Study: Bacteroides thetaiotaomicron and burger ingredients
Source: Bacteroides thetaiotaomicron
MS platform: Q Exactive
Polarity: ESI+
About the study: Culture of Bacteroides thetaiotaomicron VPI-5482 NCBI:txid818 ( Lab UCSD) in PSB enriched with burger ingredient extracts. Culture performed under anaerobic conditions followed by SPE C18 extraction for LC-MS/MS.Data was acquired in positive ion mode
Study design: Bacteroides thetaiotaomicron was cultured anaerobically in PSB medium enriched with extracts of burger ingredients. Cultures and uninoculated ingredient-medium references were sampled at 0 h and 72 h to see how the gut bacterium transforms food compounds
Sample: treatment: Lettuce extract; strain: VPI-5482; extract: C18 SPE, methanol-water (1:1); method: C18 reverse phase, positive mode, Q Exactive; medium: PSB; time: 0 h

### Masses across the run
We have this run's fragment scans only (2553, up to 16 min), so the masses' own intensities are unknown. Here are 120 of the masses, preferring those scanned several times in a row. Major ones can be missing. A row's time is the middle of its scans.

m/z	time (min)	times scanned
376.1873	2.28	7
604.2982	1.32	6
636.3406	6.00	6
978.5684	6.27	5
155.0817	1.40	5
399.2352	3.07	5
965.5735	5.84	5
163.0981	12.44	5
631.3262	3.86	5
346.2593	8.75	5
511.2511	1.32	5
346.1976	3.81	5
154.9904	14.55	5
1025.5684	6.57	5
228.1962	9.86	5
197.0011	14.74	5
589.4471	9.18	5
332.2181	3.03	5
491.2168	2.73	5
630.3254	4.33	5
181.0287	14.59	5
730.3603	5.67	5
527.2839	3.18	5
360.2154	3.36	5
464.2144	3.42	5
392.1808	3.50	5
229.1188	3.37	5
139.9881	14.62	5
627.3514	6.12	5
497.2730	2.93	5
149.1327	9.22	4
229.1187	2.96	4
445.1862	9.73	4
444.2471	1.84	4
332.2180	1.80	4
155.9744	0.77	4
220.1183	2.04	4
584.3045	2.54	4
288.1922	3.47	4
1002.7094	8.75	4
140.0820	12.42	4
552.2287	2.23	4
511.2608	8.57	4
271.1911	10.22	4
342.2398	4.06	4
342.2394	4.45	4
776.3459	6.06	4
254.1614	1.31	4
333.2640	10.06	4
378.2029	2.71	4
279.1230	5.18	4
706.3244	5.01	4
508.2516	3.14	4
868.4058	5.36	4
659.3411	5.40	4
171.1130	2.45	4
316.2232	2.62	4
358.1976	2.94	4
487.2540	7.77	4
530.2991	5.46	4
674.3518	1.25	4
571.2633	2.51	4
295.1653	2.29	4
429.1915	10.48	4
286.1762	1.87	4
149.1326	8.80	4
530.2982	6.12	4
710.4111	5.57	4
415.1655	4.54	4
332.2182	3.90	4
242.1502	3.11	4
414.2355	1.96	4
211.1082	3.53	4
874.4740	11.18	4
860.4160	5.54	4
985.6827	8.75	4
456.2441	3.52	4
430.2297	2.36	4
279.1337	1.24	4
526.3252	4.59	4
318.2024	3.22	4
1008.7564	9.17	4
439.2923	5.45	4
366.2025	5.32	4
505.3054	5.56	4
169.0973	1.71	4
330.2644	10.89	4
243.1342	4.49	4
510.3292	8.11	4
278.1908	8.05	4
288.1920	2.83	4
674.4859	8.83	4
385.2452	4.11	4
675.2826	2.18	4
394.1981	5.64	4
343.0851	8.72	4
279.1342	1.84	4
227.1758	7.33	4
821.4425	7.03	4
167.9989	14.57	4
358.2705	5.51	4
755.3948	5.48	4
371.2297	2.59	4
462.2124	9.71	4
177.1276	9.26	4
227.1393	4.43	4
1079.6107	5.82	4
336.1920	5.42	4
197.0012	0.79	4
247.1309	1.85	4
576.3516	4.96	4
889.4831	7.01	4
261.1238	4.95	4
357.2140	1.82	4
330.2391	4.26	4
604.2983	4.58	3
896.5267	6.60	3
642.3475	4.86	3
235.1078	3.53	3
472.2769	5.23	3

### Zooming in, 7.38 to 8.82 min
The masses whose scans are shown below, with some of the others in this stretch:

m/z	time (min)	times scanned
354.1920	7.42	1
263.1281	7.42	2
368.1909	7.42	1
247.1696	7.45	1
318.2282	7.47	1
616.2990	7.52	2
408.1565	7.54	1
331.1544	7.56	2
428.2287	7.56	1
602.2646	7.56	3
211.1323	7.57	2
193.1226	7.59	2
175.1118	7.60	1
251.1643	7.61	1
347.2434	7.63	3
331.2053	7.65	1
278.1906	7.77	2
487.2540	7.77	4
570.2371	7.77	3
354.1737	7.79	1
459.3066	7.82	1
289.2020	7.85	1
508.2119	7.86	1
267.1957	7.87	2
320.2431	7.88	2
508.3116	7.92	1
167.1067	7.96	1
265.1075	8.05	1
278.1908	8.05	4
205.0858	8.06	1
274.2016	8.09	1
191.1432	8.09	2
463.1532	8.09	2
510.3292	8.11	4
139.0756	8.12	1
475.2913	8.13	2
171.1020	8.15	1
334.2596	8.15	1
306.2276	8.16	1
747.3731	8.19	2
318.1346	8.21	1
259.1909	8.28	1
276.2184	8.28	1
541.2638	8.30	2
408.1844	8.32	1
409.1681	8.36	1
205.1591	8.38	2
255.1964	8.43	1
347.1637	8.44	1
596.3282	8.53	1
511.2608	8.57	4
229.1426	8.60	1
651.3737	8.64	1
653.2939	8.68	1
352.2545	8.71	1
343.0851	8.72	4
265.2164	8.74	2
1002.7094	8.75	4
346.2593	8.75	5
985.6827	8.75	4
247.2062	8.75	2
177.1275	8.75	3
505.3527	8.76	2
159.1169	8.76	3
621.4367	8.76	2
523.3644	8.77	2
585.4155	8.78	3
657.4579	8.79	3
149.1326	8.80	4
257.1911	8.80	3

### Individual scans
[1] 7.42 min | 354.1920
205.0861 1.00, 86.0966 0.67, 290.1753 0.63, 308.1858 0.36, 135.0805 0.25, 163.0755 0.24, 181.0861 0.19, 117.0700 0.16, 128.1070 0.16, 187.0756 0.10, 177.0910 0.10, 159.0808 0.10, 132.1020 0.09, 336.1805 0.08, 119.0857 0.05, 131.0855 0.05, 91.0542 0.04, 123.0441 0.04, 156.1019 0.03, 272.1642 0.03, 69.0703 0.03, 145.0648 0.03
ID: Ion C18H28NO6+, likely [M+H]+ of C18H27NO6; structure open. Likely class: Carboxylic acids and derivatives.
Peak formulas, by exact mass: 336.1805 = C18H26NO5+ loss of H2O | 308.1858 = C17H26NO4+ loss of CH2O2 | 290.1753 = C17H24NO3+ loss of CH2O2 + H2O | 205.0861 = C12H13O3+ loss of C6H15NO3 | 187.0756 = C12H11O2+ | 181.0861 = C10H13O3+ loss of C8H15NO3 | 177.0910 = C11H13O2+ loss of C7H15NO4 | 163.0755 = C10H11O2+ loss of C8H17NO4 | 159.0808 = C11H11O+ loss of C7H17NO5 | 135.0805 = C9H11O+ | 132.1020 = C6H14NO2+ | 131.0855 = C10H11+ | 128.1070 = C7H14NO+ | 119.0857 = C9H11+ | 117.0700 = C9H9+ | 91.0542 = C7H7+ | 86.0966 = C5H12N+
Ranked candidates for C18H27NO6 [M+H]+: CCC(C)C(NC(=O)CC1CCC(=O)C1CC=CCC(=O)O)C(=O)O (0.47) | something else (0.53)

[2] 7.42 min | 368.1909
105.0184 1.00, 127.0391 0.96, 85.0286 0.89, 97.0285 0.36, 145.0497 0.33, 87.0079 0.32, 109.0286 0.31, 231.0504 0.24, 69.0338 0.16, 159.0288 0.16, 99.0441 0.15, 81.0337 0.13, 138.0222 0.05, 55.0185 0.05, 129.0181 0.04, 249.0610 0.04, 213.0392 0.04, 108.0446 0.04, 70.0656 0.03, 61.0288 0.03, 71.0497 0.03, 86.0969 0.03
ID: Ion C15H30NO9+, likely [M+NH4]+ of C15H26O9; structure open. Likely class: Fatty Acyls.
Peak formulas, by exact mass: 159.0288 = C6H7O5+ | 145.0497 = C6H9O4+ | 129.0181 = C5H5O4+ | 127.0391 = C6H7O3+ | 109.0286 = C6H5O2+ | 105.0184 = C3H5O4+ | 99.0441 = C5H7O2+ | 97.0285 = C5H5O2+ | 87.0079 = C3H3O3+ | 85.0286 = C4H5O2+ | 81.0337 = C5H5O+ | 69.0338 = C4H5O+ | 55.0185 = C3H3O+
Ranked candidates for C15H26O9 [M+NH4]+: CCCCCCOC1OC(COC(=O)CC(=O)O)C(O)C(O)C1O (in silico) (0.18) | something else (0.82)

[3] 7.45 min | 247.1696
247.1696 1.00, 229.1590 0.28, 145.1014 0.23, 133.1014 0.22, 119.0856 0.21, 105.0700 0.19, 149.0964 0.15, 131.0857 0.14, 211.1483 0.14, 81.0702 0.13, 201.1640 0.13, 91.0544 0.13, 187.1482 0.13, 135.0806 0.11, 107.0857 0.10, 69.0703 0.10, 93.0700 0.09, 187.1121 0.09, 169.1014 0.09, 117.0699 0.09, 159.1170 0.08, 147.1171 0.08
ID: The ion is C16H23O2+.
Peak formulas, by exact mass: 247.1696 = C16H23O2+ precursor | 229.1590 = C16H21O+ loss of H2O | 211.1483 = C16H19+ loss of 2 H2O | 201.1640 = C15H21+ loss of CH2O2 | 187.1482 = C14H19+ loss of C2H4O2 | 187.1121 = C13H15O+ loss of C3H8O | 169.1014 = C13H13+ | 159.1170 = C12H15+ loss of C4H8O2 | 149.0964 = C10H13O+ loss of C6H10O | 147.1171 = C11H15+ loss of C5H8O2 | 145.1014 = C11H13+ loss of C5H10O2 | 135.0806 = C9H11O+ loss of C7H12O | 133.1014 = C10H13+ loss of C6H10O2 | 131.0857 = C10H11+ loss of C6H12O2 | 119.0856 = C9H11+ loss of C7H12O2 | 117.0699 = C9H9+ loss of C7H14O2 | 107.0857 = C8H11+ loss of C8H12O2 | 105.0700 = C8H9+ loss of C8H14O2 | 93.0700 = C7H9+ loss of C9H14O2 | 91.0544 = C7H7+ loss of C9H16O2 | 81.0702 = C6H9+ loss of C10H14O2 | 69.0703 = C5H9+ loss of C11H14O2

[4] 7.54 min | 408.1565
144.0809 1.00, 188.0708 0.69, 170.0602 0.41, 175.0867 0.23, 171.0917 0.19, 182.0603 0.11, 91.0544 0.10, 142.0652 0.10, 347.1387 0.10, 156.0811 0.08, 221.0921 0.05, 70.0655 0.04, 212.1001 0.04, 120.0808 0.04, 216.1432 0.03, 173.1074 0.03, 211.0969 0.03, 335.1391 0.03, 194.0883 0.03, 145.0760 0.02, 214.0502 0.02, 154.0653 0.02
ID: Fragments with one fitting formula: 171.0917 C11H11N2+, 156.0811 C11H10N+, 144.0809 C10H10N+, 142.0652 C10H8N+, 91.0544 C7H7+. Tentative formulas, best first: C22H22N3O5+ 0.20.

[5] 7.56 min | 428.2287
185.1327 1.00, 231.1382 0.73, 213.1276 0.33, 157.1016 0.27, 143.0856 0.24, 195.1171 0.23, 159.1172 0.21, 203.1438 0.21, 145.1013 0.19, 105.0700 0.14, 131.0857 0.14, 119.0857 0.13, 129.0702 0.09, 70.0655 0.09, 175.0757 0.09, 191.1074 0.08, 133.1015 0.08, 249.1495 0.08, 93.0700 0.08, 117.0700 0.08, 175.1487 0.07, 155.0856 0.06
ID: Ion C21H34NO8+, likely [M+NH4]+ of C21H30O8; structure open. Likely class: Prenol lipids.
Peak formulas, by exact mass: 249.1495 = C15H21O3+ loss of C6H13NO5 | 231.1382 = C15H19O2+ loss of C6H15NO6 | 213.1276 = C15H17O+ | 203.1438 = C14H19O+ | 195.1171 = C15H15+ | 191.1074 = C12H15O2+ | 185.1327 = C14H17+ | 175.1487 = C13H19+ | 175.0757 = C11H11O2+ | 159.1172 = C12H15+ | 157.1016 = C12H13+ | 155.0856 = C12H11+ | 145.1013 = C11H13+ | 143.0856 = C11H11+ | 133.1015 = C10H13+ | 131.0857 = C10H11+ | 129.0702 = C10H9+ | 119.0857 = C9H11+ | 117.0700 = C9H9+ | 105.0700 = C8H9+ | 93.0700 = C7H9+

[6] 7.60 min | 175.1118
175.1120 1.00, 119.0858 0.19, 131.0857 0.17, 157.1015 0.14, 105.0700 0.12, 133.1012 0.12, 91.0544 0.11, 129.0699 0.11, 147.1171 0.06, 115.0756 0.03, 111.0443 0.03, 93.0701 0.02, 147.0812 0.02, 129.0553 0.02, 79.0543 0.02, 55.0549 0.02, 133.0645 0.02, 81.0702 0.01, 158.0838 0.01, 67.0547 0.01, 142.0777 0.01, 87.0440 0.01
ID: The ion is C12H15O+.
Peak formulas, by exact mass: 175.1120 = C12H15O+ precursor | 157.1015 = C12H13+ loss of H2O | 147.1171 = C11H15+ loss of CO | 147.0812 = C10H11O+ loss of C2H4 | 133.1012 = C10H13+ loss of C2H2O | 133.0645 = C9H9O+ loss of C3H6 | 131.0857 = C10H11+ loss of C2H4O | 129.0699 = C10H9+ loss of C2H6O | 119.0858 = C9H11+ loss of C3H4O | 105.0700 = C8H9+ loss of C4H6O | 93.0701 = C7H9+ loss of C5H6O | 91.0544 = C7H7+ loss of C5H8O | 81.0702 = C6H9+ loss of C6H6O | 79.0543 = C6H7+ loss of C6H8O | 67.0547 = C5H7+ loss of C7H8O | 55.0549 = C4H7+ loss of C8H8O

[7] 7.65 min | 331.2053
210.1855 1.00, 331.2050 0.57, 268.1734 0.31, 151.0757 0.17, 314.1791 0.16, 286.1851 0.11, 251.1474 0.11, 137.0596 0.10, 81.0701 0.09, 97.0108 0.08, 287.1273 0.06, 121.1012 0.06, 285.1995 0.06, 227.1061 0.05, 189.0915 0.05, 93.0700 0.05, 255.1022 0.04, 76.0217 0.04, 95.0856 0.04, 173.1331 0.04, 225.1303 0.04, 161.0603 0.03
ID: The ion is C16H31N2O3S+. Likely class: Carboxylic acids and derivatives.
Peak formulas, by exact mass: 331.2050 = C16H31N2O3S+ precursor | 314.1791 = C16H28NO3S+ loss of NH3 | 285.1995 = C15H29N2OS+ loss of CH2O2 | 268.1734 = C15H26NOS+ loss of CH5NO2 | 251.1474 = C15H23OS+ | 210.1855 = C13H24NO+ loss of C3H7NO2S | 151.0757 = C9H11O2+ | 137.0596 = C8H9O2+ | 121.1012 = C9H13+ | 97.0108 = C5H5S+ | 95.0856 = C7H11+ | 93.0700 = C7H9+ | 81.0701 = C6H9+ | 76.0217 = C2H6NS+

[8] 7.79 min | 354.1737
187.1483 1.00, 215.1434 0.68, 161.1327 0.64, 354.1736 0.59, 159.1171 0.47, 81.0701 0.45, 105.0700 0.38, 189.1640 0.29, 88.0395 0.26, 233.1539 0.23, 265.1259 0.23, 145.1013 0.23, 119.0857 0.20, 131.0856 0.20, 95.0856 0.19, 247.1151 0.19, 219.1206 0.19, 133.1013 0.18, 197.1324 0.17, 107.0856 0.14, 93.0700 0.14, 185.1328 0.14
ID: Ion C18H28NO4S+, likely [M+H]+ of C18H27NO4S; structure open. Likely class: Prenol lipids.
Peak formulas, by exact mass: 354.1736 = C18H28NO4S+ precursor | 265.1259 = C15H21O2S+ loss of C3H7NO2 | 247.1151 = C15H19OS+ loss of C3H9NO3 | 233.1539 = C15H21O2+ loss of C3H7NO2S | 219.1206 = C14H19S+ loss of C4H9NO4 | 215.1434 = C15H19O+ loss of C3H9NO3S | 197.1324 = C15H17+ | 189.1640 = C14H21+ loss of C4H7NO4S | 187.1483 = C14H19+ loss of C4H9NO4S | 185.1328 = C14H17+ loss of C4H11NO4S | 161.1327 = C12H17+ loss of C6H11NO4S | 159.1171 = C12H15+ loss of C6H13NO4S | 145.1013 = C11H13+ | 133.1013 = C10H13+ | 131.0856 = C10H11+ | 119.0857 = C9H11+ | 107.0856 = C8H11+ | 105.0700 = C8H9+ | 95.0856 = C7H11+ | 93.0700 = C7H9+ | 88.0395 = C3H6NO2+ | 81.0701 = C6H9+

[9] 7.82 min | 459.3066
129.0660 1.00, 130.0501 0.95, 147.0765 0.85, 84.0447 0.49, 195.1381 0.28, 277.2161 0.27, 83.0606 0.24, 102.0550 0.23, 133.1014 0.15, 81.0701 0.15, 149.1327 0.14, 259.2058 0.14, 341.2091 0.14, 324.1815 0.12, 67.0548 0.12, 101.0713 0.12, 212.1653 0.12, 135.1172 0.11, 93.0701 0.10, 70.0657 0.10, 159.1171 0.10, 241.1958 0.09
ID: Ion C23H43N2O7+, likely [M+H]+ of C23H42N2O7; structure open. Likely class: Carboxylic acids and derivatives.
Peak formulas, by exact mass: 277.2161 = C18H29O2+ loss of C5H14N2O5 | 241.1958 = C18H25+ | 212.1653 = C12H22NO2+ | 195.1381 = C12H19O2+ | 159.1171 = C12H15+ | 149.1327 = C11H17+ | 147.0765 = C5H11N2O3+ | 135.1172 = C10H15+ | 133.1014 = C10H13+ | 130.0501 = C5H8NO3+ | 129.0660 = C5H9N2O2+ | 102.0550 = C4H8NO2+ | 101.0713 = C4H9N2O+ | 93.0701 = C7H9+ | 84.0447 = C4H6NO+ | 83.0606 = C4H7N2+ | 81.0701 = C6H9+ | 70.0657 = C4H8N+ | 67.0548 = C5H7+

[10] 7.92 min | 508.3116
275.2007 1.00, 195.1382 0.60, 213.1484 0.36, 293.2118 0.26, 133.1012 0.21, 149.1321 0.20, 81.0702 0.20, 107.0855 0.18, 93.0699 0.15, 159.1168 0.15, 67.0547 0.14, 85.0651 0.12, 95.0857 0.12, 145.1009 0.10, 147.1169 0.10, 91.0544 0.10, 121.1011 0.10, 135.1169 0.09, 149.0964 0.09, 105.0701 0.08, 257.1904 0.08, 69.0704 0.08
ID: Ion C24H46NO10+, likely [M+NH4]+ of C24H42O10; structure open. Likely class: Fatty Acyls.
Peak formulas, by exact mass: 275.2007 = C18H27O2+ | 257.1904 = C18H25O+ | 213.1484 = C12H21O3+ | 195.1382 = C12H19O2+ | 159.1168 = C12H15+ | 149.1321 = C11H17+ | 149.0964 = C10H13O+ | 147.1169 = C11H15+ | 145.1009 = C11H13+ | 135.1169 = C10H15+ | 133.1012 = C10H13+ | 121.1011 = C9H13+ | 107.0855 = C8H11+ | 105.0701 = C8H9+ | 95.0857 = C7H11+ | 93.0699 = C7H9+ | 91.0544 = C7H7+ | 85.0651 = C5H9O+ | 81.0702 = C6H9+ | 69.0704 = C5H9+ | 67.0547 = C5H7+

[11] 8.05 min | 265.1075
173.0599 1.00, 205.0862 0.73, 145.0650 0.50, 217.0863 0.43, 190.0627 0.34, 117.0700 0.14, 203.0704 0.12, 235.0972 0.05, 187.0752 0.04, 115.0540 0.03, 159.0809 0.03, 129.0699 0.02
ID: The ion is C14H17O5+.
Peak formulas, by exact mass: 235.0972 = C13H15O4+ loss of CH2O | 217.0863 = C13H13O3+ loss of CH4O2 | 205.0862 = C12H13O3+ loss of C2H4O2 | 203.0704 = C12H11O3+ loss of C2H6O2 | 190.0627 = C11H10O3+• | 173.0599 = C11H9O2+ loss of C3H8O3 | 145.0650 = C10H9O+ loss of C4H8O4 | 117.0700 = C9H9+ loss of C5H8O5

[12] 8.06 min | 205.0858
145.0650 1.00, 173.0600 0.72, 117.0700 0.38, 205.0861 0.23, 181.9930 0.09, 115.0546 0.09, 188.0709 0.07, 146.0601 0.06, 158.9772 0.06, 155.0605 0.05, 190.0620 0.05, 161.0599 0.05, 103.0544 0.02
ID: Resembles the [M+H-H2O]+ spectrum of Sinapyl alcohol (COc1cc(C=CCO)cc(OC)c1O, m/z 193.0859); the precursor differs by +C. (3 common, 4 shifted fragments) Ion formula C12H13O3+. The link is tentative.
Peak formulas, by exact mass: 205.0861 = C12H13O3+ precursor | 173.0600 = C11H9O2+ loss of CH4O | 161.0599 = C10H9O2+ loss of C2H4O | 145.0650 = C10H9O+ loss of C2H4O2 | 117.0700 = C9H9+ loss of C3H4O3 | 115.0546 = C9H7+ loss of C3H6O3 | 103.0544 = C8H7+ loss of C4H6O3

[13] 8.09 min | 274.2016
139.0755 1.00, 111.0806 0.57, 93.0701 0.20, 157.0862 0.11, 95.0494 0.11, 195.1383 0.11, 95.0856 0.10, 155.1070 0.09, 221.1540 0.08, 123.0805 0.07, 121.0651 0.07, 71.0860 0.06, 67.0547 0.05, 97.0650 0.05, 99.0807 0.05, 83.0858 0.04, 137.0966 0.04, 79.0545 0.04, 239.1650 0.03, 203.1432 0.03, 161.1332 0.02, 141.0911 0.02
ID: The ion is C14H28NO4+.
Peak formulas, by exact mass: 221.1540 = C14H21O2+ loss of 2 H2O + NH3 | 195.1383 = C12H19O2+ | 157.0862 = C8H13O3+ loss of C6H15NO | 155.1070 = C9H15O2+ loss of C5H13NO2 | 139.0755 = C8H11O2+ | 137.0966 = C9H13O+ | 123.0805 = C8H11O+ | 121.0651 = C8H9O+ | 111.0806 = C7H11O+ loss of C7H17NO3 | 99.0807 = C6H11O+ loss of C8H17NO3 | 97.0650 = C6H9O+ loss of C8H19NO3 | 95.0856 = C7H11+ loss of C7H17NO4 | 95.0494 = C6H7O+ | 93.0701 = C7H9+ | 83.0858 = C6H11+ loss of C8H17NO4 | 71.0860 = C5H11+ | 67.0547 = C5H7+

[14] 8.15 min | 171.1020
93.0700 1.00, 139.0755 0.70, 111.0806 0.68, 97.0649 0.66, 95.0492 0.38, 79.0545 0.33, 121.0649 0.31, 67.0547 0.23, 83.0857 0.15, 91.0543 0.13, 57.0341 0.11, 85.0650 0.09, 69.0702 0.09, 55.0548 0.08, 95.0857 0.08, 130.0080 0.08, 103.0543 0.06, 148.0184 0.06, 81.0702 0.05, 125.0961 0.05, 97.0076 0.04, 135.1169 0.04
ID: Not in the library, but it fragments like Methyl jasmonate (CCC=CCC1C(=O)CCC1CC(=O)OC) offset by -54.0470 = -C4H6. (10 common, 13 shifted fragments) Formula C9H14O3, [M+H]+. The link is tentative.
Peak formulas, by exact mass: 139.0755 = C8H11O2+ loss of CH4O | 121.0649 = C8H9O+ | 111.0806 = C7H11O+ loss of C2H4O2 | 97.0649 = C6H9O+ loss of C3H6O2 | 95.0857 = C7H11+ loss of C2H4O3 | 95.0492 = C6H7O+ loss of C3H8O2 | 93.0700 = C7H9+ loss of C2H6O3 | 91.0543 = C7H7+ | 85.0650 = C5H9O+ loss of C4H6O2 | 83.0857 = C6H11+ loss of C3H4O3 | 81.0702 = C6H9+ loss of C3H6O3 | 79.0545 = C6H7+ loss of C3H8O3 | 69.0702 = C5H9+ loss of C4H6O3 | 67.0547 = C5H7+ loss of C4H8O3 | 57.0341 = C3H5O+ loss of C6H10O2 | 55.0548 = C4H7+ loss of C5H8O3

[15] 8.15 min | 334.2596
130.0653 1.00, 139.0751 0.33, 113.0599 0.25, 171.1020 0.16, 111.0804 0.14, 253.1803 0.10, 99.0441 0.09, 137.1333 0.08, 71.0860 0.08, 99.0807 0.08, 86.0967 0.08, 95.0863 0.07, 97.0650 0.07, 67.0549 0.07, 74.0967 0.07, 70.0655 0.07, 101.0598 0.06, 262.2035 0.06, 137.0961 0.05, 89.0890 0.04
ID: Ion formula probably C17H36NO5+.
Peak formulas, by exact mass: 253.1803 = C15H25O3+ | 171.1020 = C9H15O3+ | 139.0751 = C8H11O2+ | 137.1333 = C10H17+ | 137.0961 = C9H13O+ | 113.0599 = C6H9O2+ | 111.0804 = C7H11O+ | 101.0598 = C5H9O2+ | 99.0807 = C6H11O+ | 99.0441 = C5H7O2+ | 97.0650 = C6H9O+ | 95.0863 = C7H11+ | 71.0860 = C5H11+ | 67.0549 = C5H7+

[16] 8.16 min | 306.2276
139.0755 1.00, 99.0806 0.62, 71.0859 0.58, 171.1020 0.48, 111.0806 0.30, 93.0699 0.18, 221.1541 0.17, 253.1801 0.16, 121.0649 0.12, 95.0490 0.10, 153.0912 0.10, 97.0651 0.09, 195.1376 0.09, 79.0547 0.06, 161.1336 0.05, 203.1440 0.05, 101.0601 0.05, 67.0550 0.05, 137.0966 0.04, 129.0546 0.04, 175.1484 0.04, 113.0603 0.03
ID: Ion C15H32NO5+, likely [M+NH4]+ of C15H28O5; structure open.
Peak formulas, by exact mass: 253.1801 = C15H25O3+ loss of 2 H2O + NH3 | 221.1541 = C14H21O2+ | 203.1440 = C14H19O+ | 195.1376 = C12H19O2+ | 161.1336 = C12H17+ | 153.0912 = C9H13O2+ | 139.0755 = C8H11O2+ | 121.0649 = C8H9O+ | 111.0806 = C7H11O+ | 101.0601 = C5H9O2+ | 99.0806 = C6H11O+ | 97.0651 = C6H9O+ | 95.0490 = C6H7O+ | 93.0699 = C7H9+ | 79.0547 = C6H7+ | 71.0859 = C5H11+ | 67.0550 = C5H7+

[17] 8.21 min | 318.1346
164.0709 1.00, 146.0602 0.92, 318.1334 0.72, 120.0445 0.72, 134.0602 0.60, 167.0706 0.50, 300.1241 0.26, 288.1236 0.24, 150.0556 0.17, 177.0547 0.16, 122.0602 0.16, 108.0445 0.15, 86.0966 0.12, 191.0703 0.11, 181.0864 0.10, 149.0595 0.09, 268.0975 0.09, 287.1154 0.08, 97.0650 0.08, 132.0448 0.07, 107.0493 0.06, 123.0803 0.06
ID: Ion C17H20NO5+, likely [M+H]+ of C17H19NO5; structure open.
Peak formulas, by exact mass: 318.1334 = C17H20NO5+ precursor | 300.1241 = C17H18NO4+ loss of H2O | 288.1236 = C16H18NO4+ loss of CH2O | 268.0975 = C16H14NO3+ | 191.0703 = C11H11O3+ loss of C6H9NO2 | 181.0864 = C10H13O3+ loss of C7H7NO2 | 177.0547 = C10H9O3+ loss of C7H11NO2 | 167.0706 = C9H11O3+ loss of C8H9NO2 | 164.0709 = C9H10NO2+ loss of C8H10O3 | 150.0556 = C8H8NO2+ loss of C9H12O3 | 149.0595 = C9H9O2+ loss of C8H11NO3 | 146.0602 = C9H8NO+ loss of C8H12O4 | 134.0602 = C8H8NO+ loss of C9H12O4 | 132.0448 = C8H6NO+ loss of C9H14O4 | 123.0803 = C8H11O+ loss of C9H9NO4 | 122.0602 = C7H8NO+ loss of C10H12O4 | 120.0445 = C7H6NO+ loss of C10H14O4 | 108.0445 = C6H6NO+ | 107.0493 = C7H7O+ | 97.0650 = C6H9O+ | 86.0966 = C5H12N+

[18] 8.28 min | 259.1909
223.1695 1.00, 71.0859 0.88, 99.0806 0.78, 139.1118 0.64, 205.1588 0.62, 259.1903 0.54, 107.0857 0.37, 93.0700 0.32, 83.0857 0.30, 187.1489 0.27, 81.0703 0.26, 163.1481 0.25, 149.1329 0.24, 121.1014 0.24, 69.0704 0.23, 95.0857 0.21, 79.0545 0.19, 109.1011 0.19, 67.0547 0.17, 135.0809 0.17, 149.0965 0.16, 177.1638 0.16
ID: A weak lead: FA 14:1;O2, C14H26O4, [M+H]+.
Peak formulas, by exact mass: 259.1903 = C14H27O4+ precursor | 223.1695 = C14H23O2+ loss of 2 H2O | 205.1588 = C14H21O+ loss of 3 H2O | 187.1489 = C14H19+ | 177.1638 = C13H21+ | 163.1481 = C12H19+ | 149.1329 = C11H17+ | 139.1118 = C9H15O+ loss of C5H12O3 | 135.0809 = C9H11O+ | 121.1014 = C9H13+ | 109.1011 = C8H13+ loss of C6H14O4 | 107.0857 = C8H11+ | 99.0806 = C6H11O+ loss of C8H16O3 | 95.0857 = C7H11+ loss of C7H16O4 | 93.0700 = C7H9+ | 83.0857 = C6H11+ loss of C8H16O4 | 81.0703 = C6H9+ loss of C8H18O4 | 79.0545 = C6H7+ | 71.0859 = C5H11+ loss of C9H16O4 | 69.0704 = C5H9+ loss of C9H18O4 | 67.0547 = C5H7+ loss of C9H20O4

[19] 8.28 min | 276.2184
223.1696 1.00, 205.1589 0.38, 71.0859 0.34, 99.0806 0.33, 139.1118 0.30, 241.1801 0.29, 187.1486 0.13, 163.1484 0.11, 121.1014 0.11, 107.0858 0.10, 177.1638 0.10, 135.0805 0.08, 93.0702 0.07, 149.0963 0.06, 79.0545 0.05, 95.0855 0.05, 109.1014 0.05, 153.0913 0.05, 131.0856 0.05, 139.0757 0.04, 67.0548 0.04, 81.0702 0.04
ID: Appears at about the same time as scan 18, and together they fit one molecule, C14H26O4, as [M+H]+ there and [M+NH4]+ here. That would make the ion C14H30NO4+.
Peak formulas, by exact mass: 241.1801 = C14H25O3+ loss of H2O + NH3 | 223.1696 = C14H23O2+ loss of 2 H2O + NH3 | 205.1589 = C14H21O+ | 187.1486 = C14H19+ | 177.1638 = C13H21+ | 163.1484 = C12H19+ | 149.0963 = C10H13O+ | 139.1118 = C9H15O+ | 139.0757 = C8H11O2+ | 135.0805 = C9H11O+ | 131.0856 = C10H11+ | 121.1014 = C9H13+ | 109.1014 = C8H13+ | 107.0858 = C8H11+ | 99.0806 = C6H11O+ loss of C8H19NO3 | 95.0855 = C7H11+ | 93.0702 = C7H9+ | 81.0702 = C6H9+ | 79.0545 = C6H7+ | 71.0859 = C5H11+ | 67.0548 = C5H7+

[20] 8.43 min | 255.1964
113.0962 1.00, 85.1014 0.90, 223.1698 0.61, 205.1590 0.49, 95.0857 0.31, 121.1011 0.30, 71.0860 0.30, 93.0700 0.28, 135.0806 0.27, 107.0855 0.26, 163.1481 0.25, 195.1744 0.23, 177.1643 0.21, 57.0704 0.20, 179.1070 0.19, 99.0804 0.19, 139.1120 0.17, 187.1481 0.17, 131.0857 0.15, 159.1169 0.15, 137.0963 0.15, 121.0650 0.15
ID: The ion is C15H27O3+.
Peak formulas, by exact mass: 223.1698 = C14H23O2+ loss of CH4O | 205.1590 = C14H21O+ | 195.1744 = C13H23O+ loss of C2H4O2 | 187.1481 = C14H19+ | 177.1643 = C13H21+ loss of C2H6O3 | 163.1481 = C12H19+ loss of C3H8O3 | 159.1169 = C12H15+ | 139.1120 = C9H15O+ loss of C6H12O2 | 137.0963 = C9H13O+ loss of C6H14O2 | 135.0806 = C9H11O+ | 131.0857 = C10H11+ | 121.1011 = C9H13+ loss of C6H14O3 | 121.0650 = C8H9O+ | 113.0962 = C7H13O+ loss of C8H14O2 | 107.0855 = C8H11+ loss of C7H16O3 | 99.0804 = C6H11O+ loss of C9H16O2 | 95.0857 = C7H11+ loss of C8H16O3 | 93.0700 = C7H9+ loss of C8H18O3 | 85.1014 = C6H13+ loss of C9H14O3 | 71.0860 = C5H11+ loss of C10H16O3 | 57.0704 = C4H9+ loss of C11H18O3

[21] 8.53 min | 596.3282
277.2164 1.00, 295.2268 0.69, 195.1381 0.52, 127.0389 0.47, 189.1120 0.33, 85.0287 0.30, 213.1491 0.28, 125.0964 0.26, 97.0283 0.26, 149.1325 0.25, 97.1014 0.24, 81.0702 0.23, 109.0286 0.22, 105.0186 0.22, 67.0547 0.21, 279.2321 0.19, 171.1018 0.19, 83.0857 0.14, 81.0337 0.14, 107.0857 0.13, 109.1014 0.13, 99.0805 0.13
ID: Ion C27H50NO13+, likely [M+NH4]+ of C27H46O13; structure open.
Peak formulas, by exact mass: 295.2268 = C18H31O3+ | 279.2321 = C18H31O2+ | 277.2164 = C18H29O2+ | 213.1491 = C12H21O3+ | 195.1381 = C12H19O2+ | 189.1120 = C9H17O4+ | 171.1018 = C9H15O3+ | 149.1325 = C11H17+ | 127.0389 = C6H7O3+ | 125.0964 = C8H13O+ | 109.1014 = C8H13+ | 109.0286 = C6H5O2+ | 107.0857 = C8H11+ | 105.0186 = C3H5O4+ | 99.0805 = C6H11O+ | 97.1014 = C7H13+ | 97.0283 = C5H5O2+ | 85.0287 = C4H5O2+ | 83.0857 = C6H11+ | 81.0702 = C6H9+ | 81.0337 = C5H5O+ | 67.0547 = C5H7+

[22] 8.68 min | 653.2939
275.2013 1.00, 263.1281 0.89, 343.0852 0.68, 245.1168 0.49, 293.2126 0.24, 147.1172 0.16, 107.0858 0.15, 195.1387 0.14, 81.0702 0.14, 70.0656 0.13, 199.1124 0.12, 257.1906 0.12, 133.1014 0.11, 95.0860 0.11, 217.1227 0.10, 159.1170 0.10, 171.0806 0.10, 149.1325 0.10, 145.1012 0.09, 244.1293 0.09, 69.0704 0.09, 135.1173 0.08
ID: Fragments with one fitting formula: 159.1170 C12H15+, 149.1325 C11H17+, 147.1172 C11H15+, 145.1012 C11H13+, 135.1173 C10H15+, 133.1014 C10H13+, 107.0858 C8H11+, 95.0860 C7H11+, 81.0702 C6H9+, 70.0656 C4H8N+, 69.0704 C5H9+.

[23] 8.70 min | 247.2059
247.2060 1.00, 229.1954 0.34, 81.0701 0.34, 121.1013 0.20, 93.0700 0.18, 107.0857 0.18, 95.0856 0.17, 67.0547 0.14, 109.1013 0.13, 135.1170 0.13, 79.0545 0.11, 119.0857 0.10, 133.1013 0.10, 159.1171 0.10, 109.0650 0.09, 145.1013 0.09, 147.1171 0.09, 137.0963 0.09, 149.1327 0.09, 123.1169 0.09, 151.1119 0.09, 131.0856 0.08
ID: The ion is C17H27O+.
Peak formulas, by exact mass: 247.2060 = C17H27O+ precursor | 229.1954 = C17H25+ loss of H2O | 159.1171 = C12H15+ loss of C5H12O | 151.1119 = C10H15O+ loss of C7H12 | 149.1327 = C11H17+ loss of C6H10O | 147.1171 = C11H15+ loss of C6H12O | 145.1013 = C11H13+ loss of C6H14O | 137.0963 = C9H13O+ loss of C8H14 | 135.1170 = C10H15+ loss of C7H12O | 133.1013 = C10H13+ loss of C7H14O | 131.0856 = C10H11+ loss of C7H16O | 123.1169 = C9H15+ loss of C8H12O | 121.1013 = C9H13+ loss of C8H14O | 119.0857 = C9H11+ loss of C8H16O | 109.1013 = C8H13+ loss of C9H14O | 109.0650 = C7H9O+ loss of C10H18 | 107.0857 = C8H11+ loss of C9H16O | 95.0856 = C7H11+ loss of C10H16O | 93.0700 = C7H9+ loss of C10H18O | 81.0701 = C6H9+ loss of C11H18O | 79.0545 = C6H7+ loss of C11H20O | 67.0547 = C5H7+ loss of C12H20O

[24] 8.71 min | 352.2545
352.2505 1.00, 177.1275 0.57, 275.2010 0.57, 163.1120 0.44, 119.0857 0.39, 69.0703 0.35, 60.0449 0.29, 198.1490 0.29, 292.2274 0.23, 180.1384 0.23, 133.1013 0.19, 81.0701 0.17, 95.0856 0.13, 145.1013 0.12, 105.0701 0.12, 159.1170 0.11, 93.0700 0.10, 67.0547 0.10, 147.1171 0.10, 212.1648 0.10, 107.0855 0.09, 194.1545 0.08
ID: Fragments with one fitting formula: 147.1171 C11H15+, 145.1013 C11H13+, 133.1013 C10H13+, 119.0857 C9H11+, 107.0855 C8H11+, 105.0701 C8H9+, 95.0856 C7H11+, 93.0700 C7H9+, 81.0701 C6H9+, 69.0703 C5H9+, 67.0547 C5H7+, 60.0449 C2H6NO+.

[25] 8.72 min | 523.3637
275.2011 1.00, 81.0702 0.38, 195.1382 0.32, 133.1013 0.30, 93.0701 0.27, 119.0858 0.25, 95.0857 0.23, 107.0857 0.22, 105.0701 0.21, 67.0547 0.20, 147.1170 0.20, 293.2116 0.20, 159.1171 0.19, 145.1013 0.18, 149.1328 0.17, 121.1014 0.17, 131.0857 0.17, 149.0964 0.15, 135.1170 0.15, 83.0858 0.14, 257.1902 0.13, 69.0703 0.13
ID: Ion formula probably C30H51O7+.
Peak formulas, by exact mass: 293.2116 = C18H29O3+ | 275.2011 = C18H27O2+ | 257.1902 = C18H25O+ | 195.1382 = C12H19O2+ | 159.1171 = C12H15+ | 149.1328 = C11H17+ | 149.0964 = C10H13O+ | 147.1170 = C11H15+ | 145.1013 = C11H13+ | 135.1170 = C10H15+ | 133.1013 = C10H13+ | 131.0857 = C10H11+ | 121.1014 = C9H13+ | 119.0858 = C9H11+ | 107.0857 = C8H11+ | 105.0701 = C8H9+ | 95.0857 = C7H11+ | 93.0701 = C7H9+ | 83.0858 = C6H11+ | 81.0702 = C6H9+ | 69.0703 = C5H9+ | 67.0547 = C5H7+

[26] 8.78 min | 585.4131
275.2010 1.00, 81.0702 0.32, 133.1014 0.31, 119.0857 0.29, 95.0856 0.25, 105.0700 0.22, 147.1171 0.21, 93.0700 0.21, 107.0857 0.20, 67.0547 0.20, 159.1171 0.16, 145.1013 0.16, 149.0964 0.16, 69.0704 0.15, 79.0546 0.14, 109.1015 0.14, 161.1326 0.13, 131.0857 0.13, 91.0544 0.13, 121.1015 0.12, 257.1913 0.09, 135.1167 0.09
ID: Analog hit: alisol A 24-acetate | CC(=O)OC(C(O)CC(C)C1=C2CC(O)C3C4(C)CCC(=O)C(C)(C)C4CCC3(C)C2(C)CC1)C(C)(C)O | [M+H-H2O]+ | delta +70.0419 | +C4H6O. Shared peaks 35, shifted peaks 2. Ion formula C36H57O6+. The link is tentative.
Peak formulas, by exact mass: 257.1913 = C18H25O+ | 161.1326 = C12H17+ | 159.1171 = C12H15+ | 149.0964 = C10H13O+ | 147.1171 = C11H15+ | 145.1013 = C11H13+ | 135.1167 = C10H15+ | 133.1014 = C10H13+ | 131.0857 = C10H11+ | 121.1015 = C9H13+ | 119.0857 = C9H11+ | 109.1015 = C8H13+ | 107.0857 = C8H11+ | 105.0700 = C8H9+ | 95.0856 = C7H11+ | 93.0700 = C7H9+ | 91.0544 = C7H7+ | 81.0702 = C6H9+ | 79.0546 = C6H7+ | 69.0704 = C5H9+ | 67.0547 = C5H7+

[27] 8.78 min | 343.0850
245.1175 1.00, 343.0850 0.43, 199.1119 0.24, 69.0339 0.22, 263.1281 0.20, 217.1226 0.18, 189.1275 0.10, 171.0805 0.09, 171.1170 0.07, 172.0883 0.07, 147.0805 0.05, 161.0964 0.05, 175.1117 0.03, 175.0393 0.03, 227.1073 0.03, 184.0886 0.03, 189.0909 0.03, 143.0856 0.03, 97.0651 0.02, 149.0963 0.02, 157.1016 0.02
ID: Ion C15H19O7S+, likely [M+H]+ of C15H18O7S; structure open.
Peak formulas, by exact mass: 343.0850 = C15H19O7S+ precursor | 263.1281 = C15H19O4+ loss of SO3 | 245.1175 = C15H17O3+ loss of H2O4S | 217.1226 = C14H17O2+ loss of CH2O5S | 199.1119 = C14H15O+ loss of CH4O6S | 189.1275 = C13H17O+ loss of C2H2O6S | 171.1170 = C13H15+ loss of C2H4O7S | 171.0805 = C12H11O+ loss of C3H8O6S | 161.0964 = C11H13O+ loss of C4H6O6S | 147.0805 = C10H11O+ loss of C5H8O6S | 69.0339 = C4H5O+
Ranked candidates for C15H18O7S [M+H]+: 8-deacetylmatricarin-8-sulfate, CC1=CC(=O)C2=C(C)CC(OS(=O)(=O)O)C3C(C)C(=O)OC3C12 (0.14) | something else (0.86)

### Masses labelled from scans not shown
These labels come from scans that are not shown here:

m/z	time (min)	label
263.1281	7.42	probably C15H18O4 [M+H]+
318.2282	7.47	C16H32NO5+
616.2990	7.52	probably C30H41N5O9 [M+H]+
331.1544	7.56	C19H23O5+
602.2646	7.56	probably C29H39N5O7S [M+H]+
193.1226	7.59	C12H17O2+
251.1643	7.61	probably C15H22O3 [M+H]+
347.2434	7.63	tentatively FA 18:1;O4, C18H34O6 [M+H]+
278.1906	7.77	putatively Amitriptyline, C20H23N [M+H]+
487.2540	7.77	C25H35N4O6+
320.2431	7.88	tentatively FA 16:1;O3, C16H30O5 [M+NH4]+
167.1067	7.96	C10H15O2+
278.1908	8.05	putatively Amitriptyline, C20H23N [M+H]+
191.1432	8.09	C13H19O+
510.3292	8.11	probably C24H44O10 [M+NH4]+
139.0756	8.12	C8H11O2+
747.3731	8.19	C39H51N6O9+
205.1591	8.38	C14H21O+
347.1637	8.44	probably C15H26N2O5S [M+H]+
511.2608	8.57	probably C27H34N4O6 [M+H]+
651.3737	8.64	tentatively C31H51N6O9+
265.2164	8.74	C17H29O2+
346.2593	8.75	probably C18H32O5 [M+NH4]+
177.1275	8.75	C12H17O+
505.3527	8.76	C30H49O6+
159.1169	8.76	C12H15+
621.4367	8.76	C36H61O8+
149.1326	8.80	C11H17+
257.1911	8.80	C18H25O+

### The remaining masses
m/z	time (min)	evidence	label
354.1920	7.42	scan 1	probably C18H27NO6 [M+H]+
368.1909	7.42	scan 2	probably C15H26O9 [M+NH4]+
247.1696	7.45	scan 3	C16H23O2+
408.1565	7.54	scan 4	unlabelled
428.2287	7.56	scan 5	probably C21H30O8 [M+NH4]+
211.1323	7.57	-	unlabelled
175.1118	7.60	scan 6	C12H15O+
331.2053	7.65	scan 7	C16H31N2O3S+
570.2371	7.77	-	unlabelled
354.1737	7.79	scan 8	probably C18H27NO4S [M+H]+
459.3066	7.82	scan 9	probably C23H42N2O7 [M+H]+
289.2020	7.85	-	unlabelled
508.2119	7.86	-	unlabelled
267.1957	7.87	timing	probably [M+H-2H2O]+ of the molecule that gives 320.2431 (tentatively FA 16:1;O3)
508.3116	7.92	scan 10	probably C24H42O10 [M+NH4]+
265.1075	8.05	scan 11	C14H17O5+
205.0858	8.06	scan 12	C12H13O3+
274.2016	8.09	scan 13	C14H28NO4+
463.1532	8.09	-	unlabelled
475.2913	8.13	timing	probably [M+H-H2O]+ of the molecule that gives 510.3292 (C24H44O10)
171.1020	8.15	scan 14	probably C9H14O3 [M+H]+
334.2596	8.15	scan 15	tentatively C17H36NO5+
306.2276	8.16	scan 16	probably C15H28O5 [M+NH4]+
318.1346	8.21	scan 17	probably C17H19NO5 [M+H]+
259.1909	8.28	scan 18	tentatively FA 14:1;O2, C14H26O4 [M+H]+
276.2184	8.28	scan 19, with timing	probably [M+NH4]+ of the molecule that gives 259.1909 (tentatively FA 14:1;O2)
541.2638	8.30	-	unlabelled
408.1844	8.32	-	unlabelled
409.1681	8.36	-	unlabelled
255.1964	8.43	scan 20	C15H27O3+
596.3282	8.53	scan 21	probably C27H46O13 [M+NH4]+
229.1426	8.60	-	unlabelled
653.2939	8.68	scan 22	unlabelled
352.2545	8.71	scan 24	unlabelled
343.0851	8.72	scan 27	probably C15H18O7S [M+H]+
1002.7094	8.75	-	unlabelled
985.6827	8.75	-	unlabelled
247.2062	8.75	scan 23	C17H27O+
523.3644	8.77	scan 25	tentatively C30H51O7+
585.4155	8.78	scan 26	C36H57O6+
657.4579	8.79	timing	probably [2M+H]+ of the molecule that gives 346.2593 (C18H32O5)

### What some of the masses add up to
- At 7.88 min, 2 masses probably come from one molecule, tentatively FA 16:1;O3 (C16H30O5): 320.2431 [M+NH4]+ and 267.1957 [M+H-2H2O]+.
- At 8.11 min, 2 masses probably come from one molecule, C24H44O10: 510.3292 [M+NH4]+ and 475.2913 [M+H-H2O]+.
- At 8.28 min, 2 masses probably come from one molecule, tentatively FA 14:1;O2 (C14H26O4): 259.1909 [M+H]+ and 276.2184 [M+NH4]+.
- At 8.75 min, 2 masses probably come from one molecule, C18H32O5: 346.2593 [M+NH4]+ and 657.4579 [2M+H]+.